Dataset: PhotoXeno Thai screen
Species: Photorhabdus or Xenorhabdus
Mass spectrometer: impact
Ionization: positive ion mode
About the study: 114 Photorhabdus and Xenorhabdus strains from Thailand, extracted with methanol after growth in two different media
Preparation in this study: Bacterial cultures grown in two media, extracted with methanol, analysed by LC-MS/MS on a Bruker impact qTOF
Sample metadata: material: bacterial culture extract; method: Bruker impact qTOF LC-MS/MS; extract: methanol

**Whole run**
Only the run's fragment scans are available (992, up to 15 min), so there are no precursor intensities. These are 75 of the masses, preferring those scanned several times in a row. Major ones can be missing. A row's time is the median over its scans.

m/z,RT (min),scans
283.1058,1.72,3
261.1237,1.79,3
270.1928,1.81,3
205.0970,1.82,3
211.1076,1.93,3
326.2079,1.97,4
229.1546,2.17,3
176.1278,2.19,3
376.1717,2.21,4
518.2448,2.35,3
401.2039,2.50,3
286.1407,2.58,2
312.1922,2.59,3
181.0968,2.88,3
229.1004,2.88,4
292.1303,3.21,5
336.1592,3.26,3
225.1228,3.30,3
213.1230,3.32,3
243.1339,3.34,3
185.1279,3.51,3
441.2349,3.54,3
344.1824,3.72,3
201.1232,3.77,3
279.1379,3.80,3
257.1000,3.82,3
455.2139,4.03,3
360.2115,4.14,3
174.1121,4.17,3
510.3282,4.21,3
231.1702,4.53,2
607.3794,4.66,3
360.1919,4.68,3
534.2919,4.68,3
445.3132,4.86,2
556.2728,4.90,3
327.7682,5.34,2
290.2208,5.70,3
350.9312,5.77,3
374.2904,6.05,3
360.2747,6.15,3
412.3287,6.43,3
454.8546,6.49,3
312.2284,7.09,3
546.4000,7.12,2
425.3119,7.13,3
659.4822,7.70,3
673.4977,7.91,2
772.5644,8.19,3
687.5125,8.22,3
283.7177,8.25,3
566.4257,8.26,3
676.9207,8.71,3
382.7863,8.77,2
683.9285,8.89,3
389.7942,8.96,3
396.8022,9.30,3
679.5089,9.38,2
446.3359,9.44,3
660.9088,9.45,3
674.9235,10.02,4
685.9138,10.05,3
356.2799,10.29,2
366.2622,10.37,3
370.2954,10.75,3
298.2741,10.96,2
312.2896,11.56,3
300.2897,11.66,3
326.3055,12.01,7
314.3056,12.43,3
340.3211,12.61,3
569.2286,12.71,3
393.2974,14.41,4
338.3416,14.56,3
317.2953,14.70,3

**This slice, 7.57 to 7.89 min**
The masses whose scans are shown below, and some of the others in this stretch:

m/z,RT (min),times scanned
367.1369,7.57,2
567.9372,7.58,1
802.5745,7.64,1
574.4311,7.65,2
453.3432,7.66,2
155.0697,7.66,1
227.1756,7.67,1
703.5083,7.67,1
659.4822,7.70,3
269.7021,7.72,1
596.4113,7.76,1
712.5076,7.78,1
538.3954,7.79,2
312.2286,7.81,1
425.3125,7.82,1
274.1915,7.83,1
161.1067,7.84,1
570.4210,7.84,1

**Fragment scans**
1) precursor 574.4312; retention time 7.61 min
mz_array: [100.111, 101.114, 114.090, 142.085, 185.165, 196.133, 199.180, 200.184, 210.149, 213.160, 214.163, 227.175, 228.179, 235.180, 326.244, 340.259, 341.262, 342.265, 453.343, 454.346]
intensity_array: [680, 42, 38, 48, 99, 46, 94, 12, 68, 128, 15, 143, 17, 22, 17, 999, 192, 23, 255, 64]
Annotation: Likely formula C32H55N5O4 ([M+H]+, ion C32H56N5O4+). Class: Carboxylic acids and derivatives.
Candidates for C32H55N5O4 [M+H]+, with the chance of each: 0.13 CC(C)C(NC(=O)C(C(C)C)N(C)C)C(=O)N(C)C(C(=O)N(C)C(C(=O)NCCc1ccccc1)C(C)C)C(C)C (in silico); 0.12 Rhabdopeptide 2, CNC(C(=O)N(C)C(CC(C)C)C(=O)NC(C(=O)N(C)C(C(=O)NCCc1ccccc1)C(C)C)C(C)C)C(C)C; 0.10 Rhabdopeptide 1, CNC(CC(C)C)C(=O)N(C)C(C(=O)NC(C(=O)N(C)C(C(=O)NCCc1ccccc1)C(C)C)C(C)C)C(C)C; 0.08 CNC(CC(C)C)C(=O)NC(C(=O)N(C)C(C(=O)N(C)C(C(=O)NCCc1ccccc1)C(C)C)C(C)C)C(C)C; 0.57 other
Fragment ions: m/z 100.111 C6H14N+; m/z 142.085 C7H12NO2+; m/z 185.165 C10H21N2O+; m/z 196.133 C11H18NO2+; m/z 199.180 C11H23N2O+; m/z 210.149 C12H20NO2+; m/z 213.160 C11H21N2O2+; m/z 227.175 C12H23N2O2+

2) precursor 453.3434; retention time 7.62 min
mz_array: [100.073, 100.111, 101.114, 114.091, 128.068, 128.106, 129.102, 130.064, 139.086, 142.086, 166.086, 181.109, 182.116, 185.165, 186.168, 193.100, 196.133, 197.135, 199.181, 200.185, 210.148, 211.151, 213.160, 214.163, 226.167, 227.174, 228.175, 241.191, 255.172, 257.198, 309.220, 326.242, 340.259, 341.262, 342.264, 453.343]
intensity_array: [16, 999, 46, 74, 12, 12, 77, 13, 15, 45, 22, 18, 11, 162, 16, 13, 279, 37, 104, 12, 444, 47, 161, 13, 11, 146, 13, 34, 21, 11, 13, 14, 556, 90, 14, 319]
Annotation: By mass alone: 100.111 C6H14N+. Ranked ion formulas (unconfirmed): C29H45N2O2+ 0.32. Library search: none.

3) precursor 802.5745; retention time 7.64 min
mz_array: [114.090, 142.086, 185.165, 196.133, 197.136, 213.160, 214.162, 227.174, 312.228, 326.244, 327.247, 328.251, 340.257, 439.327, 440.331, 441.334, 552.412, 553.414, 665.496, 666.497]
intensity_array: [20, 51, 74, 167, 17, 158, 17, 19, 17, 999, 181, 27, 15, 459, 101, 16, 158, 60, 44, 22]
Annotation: Tentative composition C43H76N7O7+.
Fragment ions: m/z 142.086 C7H12NO2+; m/z 185.165 C10H21N2O+; m/z 196.133 C11H18NO2+; m/z 213.160 C11H21N2O2+

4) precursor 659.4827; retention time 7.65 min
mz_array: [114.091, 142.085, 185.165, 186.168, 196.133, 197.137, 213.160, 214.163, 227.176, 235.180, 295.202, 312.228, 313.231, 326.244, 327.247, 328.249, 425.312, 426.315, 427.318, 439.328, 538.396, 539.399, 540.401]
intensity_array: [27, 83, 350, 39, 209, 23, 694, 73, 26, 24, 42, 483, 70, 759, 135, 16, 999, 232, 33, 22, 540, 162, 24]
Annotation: Likely formula C36H62N6O5 ([M+H]+, ion C36H63N6O5+). Class: Carboxylic acids and derivatives.
Candidates for C36H62N6O5 [M+H]+, with the chance of each: 0.18 Rhabdopeptide N, CNC(C(=O)NC(C(=O)N(C)C(C(=O)NC(C(=O)N(C)C(C(=O)NCCc1ccccc1)C(C)C)C(C)C)C(C)C)C(C)C)C(C)C; 0.12 CC(C)C(N)C(=O)N(C)C(C(=O)NC(C(=O)N(C)C(C(=O)N(C)C(C(=O)NCCc1ccccc1)C(C)C)C(C)C)C(C)C)C(C)C (in silico); 0.07 Rhabdopeptide L, CNC(C(=O)NC(C(=O)NC(C(=O)N(C)C(C(=O)N(C)C(C(=O)NCCc1ccccc1)C(C)C)C(C)C)C(C)C)C(C)C)C(C)C; 0.03 Rhabdopeptide M, CNC(C(=O)NC(C(=O)N(C)C(C(=O)N(C)C(C(=O)NC(C(=O)NCCc1ccccc1)C(C)C)C(C)C)C(C)C)C(C)C)C(C)C; 0.60 other
Fragment ions: m/z 142.085 C7H12NO2+; m/z 185.165 C10H21N2O+; m/z 196.133 C11H18NO2+; m/z 213.160 C11H21N2O2+

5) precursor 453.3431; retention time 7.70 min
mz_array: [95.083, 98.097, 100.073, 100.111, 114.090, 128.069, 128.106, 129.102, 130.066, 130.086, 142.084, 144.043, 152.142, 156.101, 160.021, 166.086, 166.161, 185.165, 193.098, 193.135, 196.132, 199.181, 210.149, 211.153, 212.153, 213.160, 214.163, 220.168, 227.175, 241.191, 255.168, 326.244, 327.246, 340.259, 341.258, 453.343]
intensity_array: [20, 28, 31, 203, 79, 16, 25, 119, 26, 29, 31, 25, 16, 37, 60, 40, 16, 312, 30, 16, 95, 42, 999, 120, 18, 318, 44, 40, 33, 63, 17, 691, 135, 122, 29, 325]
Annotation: Tentative composition C24H45N4O4+.
Fragment ions: m/z 100.111 C6H14N+; m/z 114.090 C6H12NO+; m/z 185.165 C10H21N2O+; m/z 196.132 C11H18NO2+; m/z 199.181 C11H23N2O+; m/z 210.149 C12H20NO2+; m/z 241.191 C13H25N2O2+; m/z 453.343 C24H45N4O4+ precursor

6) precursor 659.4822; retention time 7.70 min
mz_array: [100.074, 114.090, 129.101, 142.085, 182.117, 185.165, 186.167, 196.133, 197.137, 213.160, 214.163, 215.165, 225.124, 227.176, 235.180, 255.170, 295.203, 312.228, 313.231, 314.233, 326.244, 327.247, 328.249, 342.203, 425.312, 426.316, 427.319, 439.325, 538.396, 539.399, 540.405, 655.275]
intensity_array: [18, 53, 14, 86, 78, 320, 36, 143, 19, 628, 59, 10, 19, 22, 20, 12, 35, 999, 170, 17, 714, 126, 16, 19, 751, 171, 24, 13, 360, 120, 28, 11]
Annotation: Likely formula C36H62N6O5 ([M+H]+, ion C36H63N6O5+). Class: Carboxylic acids and derivatives.
Candidates for C36H62N6O5 [M+H]+, with the chance of each: 0.18 Rhabdopeptide N, CNC(C(=O)NC(C(=O)N(C)C(C(=O)NC(C(=O)N(C)C(C(=O)NCCc1ccccc1)C(C)C)C(C)C)C(C)C)C(C)C)C(C)C; 0.12 CC(C)C(N)C(=O)N(C)C(C(=O)NC(C(=O)N(C)C(C(=O)N(C)C(C(=O)NCCc1ccccc1)C(C)C)C(C)C)C(C)C)C(C)C (in silico); 0.07 Rhabdopeptide L, CNC(C(=O)NC(C(=O)NC(C(=O)N(C)C(C(=O)N(C)C(C(=O)NCCc1ccccc1)C(C)C)C(C)C)C(C)C)C(C)C)C(C)C; 0.03 Rhabdopeptide M, CNC(C(=O)NC(C(=O)N(C)C(C(=O)N(C)C(C(=O)NC(C(=O)NCCc1ccccc1)C(C)C)C(C)C)C(C)C)C(C)C)C(C)C; 0.60 other
Fragment ions: m/z 114.090 C6H12NO+; m/z 142.085 C7H12NO2+; m/z 182.117 C10H16NO2+; m/z 185.165 C10H21N2O+; m/z 196.133 C11H18NO2+; m/z 213.160 C11H21N2O2+

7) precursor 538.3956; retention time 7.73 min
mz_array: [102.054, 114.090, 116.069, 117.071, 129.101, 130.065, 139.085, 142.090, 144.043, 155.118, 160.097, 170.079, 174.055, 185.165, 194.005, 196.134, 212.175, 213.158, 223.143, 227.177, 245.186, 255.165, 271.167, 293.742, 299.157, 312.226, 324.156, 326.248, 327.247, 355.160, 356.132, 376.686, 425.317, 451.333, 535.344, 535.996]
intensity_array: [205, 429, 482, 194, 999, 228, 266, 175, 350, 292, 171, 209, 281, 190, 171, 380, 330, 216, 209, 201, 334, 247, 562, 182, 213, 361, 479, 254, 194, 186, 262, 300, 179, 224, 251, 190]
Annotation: By mass alone: 116.069 C5H10NO2+, 102.054 C4H8NO2+. Formula: undetermined. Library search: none.

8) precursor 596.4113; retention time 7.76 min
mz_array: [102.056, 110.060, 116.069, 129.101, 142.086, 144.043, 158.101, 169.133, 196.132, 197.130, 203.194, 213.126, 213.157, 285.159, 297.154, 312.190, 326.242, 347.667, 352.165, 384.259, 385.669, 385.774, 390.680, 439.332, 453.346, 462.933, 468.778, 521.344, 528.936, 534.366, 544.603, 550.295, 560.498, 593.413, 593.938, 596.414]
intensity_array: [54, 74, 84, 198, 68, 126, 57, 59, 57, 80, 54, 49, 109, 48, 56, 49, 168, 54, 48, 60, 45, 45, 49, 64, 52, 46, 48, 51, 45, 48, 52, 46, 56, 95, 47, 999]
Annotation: Tentative composition C32H55N5NaO4+. This ion alone may not settle the call.
Fragment ions: m/z 102.056 C4H8NO2+; m/z 110.060 C6H8NO+; m/z 116.069 C5H10NO2+; m/z 142.086 C7H12NO2+; m/z 144.043 C9H6NO+; m/z 169.133 C9H17N2O+; m/z 196.132 C11H18NO2+; m/z 352.165 C18H23N3NaO3+; m/z 521.344 C29H46N4NaO3+ (loss of C3H9NO); m/z 534.366 C31H49N3NaO3+ (loss of CH6N2O); m/z 596.414 C32H55N5NaO4+ precursor

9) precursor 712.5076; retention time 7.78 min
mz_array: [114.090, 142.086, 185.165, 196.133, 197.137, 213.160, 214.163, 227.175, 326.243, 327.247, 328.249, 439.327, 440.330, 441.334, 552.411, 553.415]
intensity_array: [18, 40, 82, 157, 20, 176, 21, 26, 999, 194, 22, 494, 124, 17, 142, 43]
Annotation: [M+H]+ of C39H65N7O5; a weak lead is Rhabdopeptide J, CNC(C(=O)NC(C(=O)N(C)C(C(=O)N(C)C(C(=O)N(C)C(C(=O)NCCc1c[nH]c2ccccc12)C(C)C)C(C)C)C(C)C)C(C)C)C(C)C or something close to it. Class: Carboxylic acids and derivatives.
Candidates for C39H65N7O5 [M+H]+, with the chance of each: 0.37 Rhabdopeptide J, CNC(C(=O)NC(C(=O)N(C)C(C(=O)N(C)C(C(=O)N(C)C(C(=O)NCCc1c[nH]c2ccccc12)C(C)C)C(C)C)C(C)C)C(C)C)C(C)C; 0.03 CC(C)C(N)C(=O)N(C)C(C(=O)N(C)C(C(=O)N(C)C(C(=O)N(C)C(C(=O)NCCc1c[nH]c2ccccc12)C(C)C)C(C)C)C(C)C)C(C)C (in silico); 0.60 other
Fragment ions: m/z 185.165 C10H21N2O+; m/z 196.133 C11H18NO2+; m/z 213.160 C11H21N2O2+

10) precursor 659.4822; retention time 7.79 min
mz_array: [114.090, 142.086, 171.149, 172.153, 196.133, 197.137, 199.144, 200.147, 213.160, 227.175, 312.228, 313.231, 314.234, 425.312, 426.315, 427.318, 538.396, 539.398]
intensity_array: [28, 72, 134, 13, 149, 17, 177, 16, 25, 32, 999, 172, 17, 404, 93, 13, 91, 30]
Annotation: Likely formula C36H62N6O5 ([M+H]+, ion C36H63N6O5+). Class: Carboxylic acids and derivatives.
Candidates for C36H62N6O5 [M+H]+, with the chance of each: 0.08 CC(C)C(N)C(=O)NC(C(=O)N(C)C(C(=O)N(C)C(C(=O)N(C)C(C(=O)NCCc1ccccc1)C(C)C)C(C)C)C(C)C)C(C)C (in silico); 0.05 Rhabdopeptide L, CNC(C(=O)NC(C(=O)NC(C(=O)N(C)C(C(=O)N(C)C(C(=O)NCCc1ccccc1)C(C)C)C(C)C)C(C)C)C(C)C)C(C)C; 0.87 other
Fragment ions: m/z 142.086 C7H12NO2+; m/z 171.149 C9H19N2O+; m/z 196.133 C11H18NO2+; m/z 199.144 C10H19N2O2+

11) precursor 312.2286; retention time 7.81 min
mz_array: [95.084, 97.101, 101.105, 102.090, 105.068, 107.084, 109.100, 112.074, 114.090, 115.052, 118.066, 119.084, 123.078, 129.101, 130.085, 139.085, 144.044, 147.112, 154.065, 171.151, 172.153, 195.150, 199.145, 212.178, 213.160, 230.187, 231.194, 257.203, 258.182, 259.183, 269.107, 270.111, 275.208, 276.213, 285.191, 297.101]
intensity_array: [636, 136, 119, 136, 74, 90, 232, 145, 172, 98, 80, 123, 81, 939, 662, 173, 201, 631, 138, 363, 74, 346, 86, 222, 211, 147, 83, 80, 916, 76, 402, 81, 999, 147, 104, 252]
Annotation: By mass alone: 101.105 C5H13N2+, 97.101 C7H13+. Formula: undetermined. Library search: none.

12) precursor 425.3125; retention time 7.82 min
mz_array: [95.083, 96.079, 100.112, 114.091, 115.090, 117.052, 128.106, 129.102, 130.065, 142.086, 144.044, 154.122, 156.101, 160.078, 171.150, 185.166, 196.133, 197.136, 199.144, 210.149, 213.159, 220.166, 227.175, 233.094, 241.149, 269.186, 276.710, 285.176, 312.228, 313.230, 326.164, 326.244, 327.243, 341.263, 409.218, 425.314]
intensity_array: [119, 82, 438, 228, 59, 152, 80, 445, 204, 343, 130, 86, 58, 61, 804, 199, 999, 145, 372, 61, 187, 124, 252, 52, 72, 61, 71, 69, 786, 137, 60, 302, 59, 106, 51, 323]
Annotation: By mass alone: 117.052 C5H9O3+, 100.112 C6H14N+. Formula: undetermined. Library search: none.

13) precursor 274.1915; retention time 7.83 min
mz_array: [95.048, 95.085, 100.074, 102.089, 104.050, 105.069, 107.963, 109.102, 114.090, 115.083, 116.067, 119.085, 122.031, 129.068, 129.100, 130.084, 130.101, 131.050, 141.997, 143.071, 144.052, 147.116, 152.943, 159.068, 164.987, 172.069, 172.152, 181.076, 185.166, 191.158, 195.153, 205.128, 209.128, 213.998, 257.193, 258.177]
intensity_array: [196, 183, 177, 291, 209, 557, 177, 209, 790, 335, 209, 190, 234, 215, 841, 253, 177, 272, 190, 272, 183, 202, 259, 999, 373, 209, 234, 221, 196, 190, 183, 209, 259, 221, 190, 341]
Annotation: By mass alone: 109.102 C8H13+, 95.085 C7H11+. Formula: undetermined. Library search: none.

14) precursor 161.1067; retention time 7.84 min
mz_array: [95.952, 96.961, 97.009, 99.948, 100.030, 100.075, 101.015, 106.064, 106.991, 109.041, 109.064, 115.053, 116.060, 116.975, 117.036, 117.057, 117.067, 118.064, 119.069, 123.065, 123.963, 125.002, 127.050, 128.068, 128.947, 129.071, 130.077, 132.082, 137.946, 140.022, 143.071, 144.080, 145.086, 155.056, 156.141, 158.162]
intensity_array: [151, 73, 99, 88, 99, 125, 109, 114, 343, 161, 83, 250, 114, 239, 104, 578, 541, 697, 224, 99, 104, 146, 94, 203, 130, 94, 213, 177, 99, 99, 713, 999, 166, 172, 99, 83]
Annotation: Likely formula C10H12N2 ([M+H]+, ion C10H13N2+).
Candidates for C10H12N2 [M+H]+, with the chance of each: 0.07 Anatabine, C1=CCC(c2cccnc2)NC1; 0.04 Tryptamine, NCCc1c[nH]c2ccccc12; 0.89 other
Fragment ions: m/z 106.064 C7H8N+ (loss of C3H5N); m/z 115.053 C9H7+ (loss of CH6N2); m/z 118.064 C8H8N+ (loss of C2H5N); m/z 144.080 C10H10N+ (loss of NH3)

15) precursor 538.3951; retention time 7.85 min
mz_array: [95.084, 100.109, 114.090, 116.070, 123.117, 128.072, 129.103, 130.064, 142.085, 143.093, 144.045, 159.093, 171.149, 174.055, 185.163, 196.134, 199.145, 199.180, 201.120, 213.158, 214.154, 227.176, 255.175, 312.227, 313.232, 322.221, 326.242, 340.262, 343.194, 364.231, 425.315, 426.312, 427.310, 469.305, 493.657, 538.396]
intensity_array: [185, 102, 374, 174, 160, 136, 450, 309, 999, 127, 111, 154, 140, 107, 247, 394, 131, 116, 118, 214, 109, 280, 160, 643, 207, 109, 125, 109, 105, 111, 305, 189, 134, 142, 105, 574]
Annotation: Tentative composition C28H52N5O5+.
Fragment ions: m/z 95.084 C7H11+; m/z 114.090 C6H12NO+; m/z 116.070 C5H10NO2+; m/z 123.117 C9H15+; m/z 130.064 C9H8N+; m/z 142.085 C7H12NO2+; m/z 144.045 C9H6NO+; m/z 171.149 C9H19N2O+; m/z 174.055 C10H8NO2+; m/z 185.163 C10H21N2O+; m/z 199.180 C11H23N2O+; m/z 213.158 C11H21N2O2+; m/z 214.154 C10H20N3O2+; m/z 255.175 C18H23O+; m/z 312.227 C16H30N3O3+; m/z 322.221 C16H28N5O2+; m/z 326.242 C17H32N3O3+; m/z 343.194 C15H27N4O5+ (loss of C13H25N); m/z 364.231 C18H30N5O3+ (loss of C10H22O2); m/z 425.315 C27H41N2O2+; m/z 426.312 C26H40N3O2+; m/z 427.310 C23H43N2O5+ (loss of C5H9N3); m/z 538.396 C28H52N5O5+ precursor

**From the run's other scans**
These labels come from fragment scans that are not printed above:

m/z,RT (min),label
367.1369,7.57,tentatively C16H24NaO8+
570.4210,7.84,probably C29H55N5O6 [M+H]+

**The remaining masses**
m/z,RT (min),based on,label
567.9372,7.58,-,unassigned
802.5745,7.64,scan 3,tentatively C43H76N7O7+
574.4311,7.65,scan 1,probably C32H55N5O4 [M+H]+
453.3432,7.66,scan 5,tentatively C24H45N4O4+
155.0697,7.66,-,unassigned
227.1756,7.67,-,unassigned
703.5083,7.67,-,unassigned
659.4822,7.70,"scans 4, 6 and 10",probably C36H62N6O5 [M+H]+
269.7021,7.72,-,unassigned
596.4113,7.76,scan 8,tentatively C32H55N5NaO4+
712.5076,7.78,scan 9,"tentatively Rhabdopeptide J or an isomer, C39H65N7O5 [M+H]+"
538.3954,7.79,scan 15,tentatively C28H52N5O5+
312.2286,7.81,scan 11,unassigned
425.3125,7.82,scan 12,unassigned
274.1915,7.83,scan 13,unassigned
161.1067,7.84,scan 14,probably C10H12N2 [M+H]+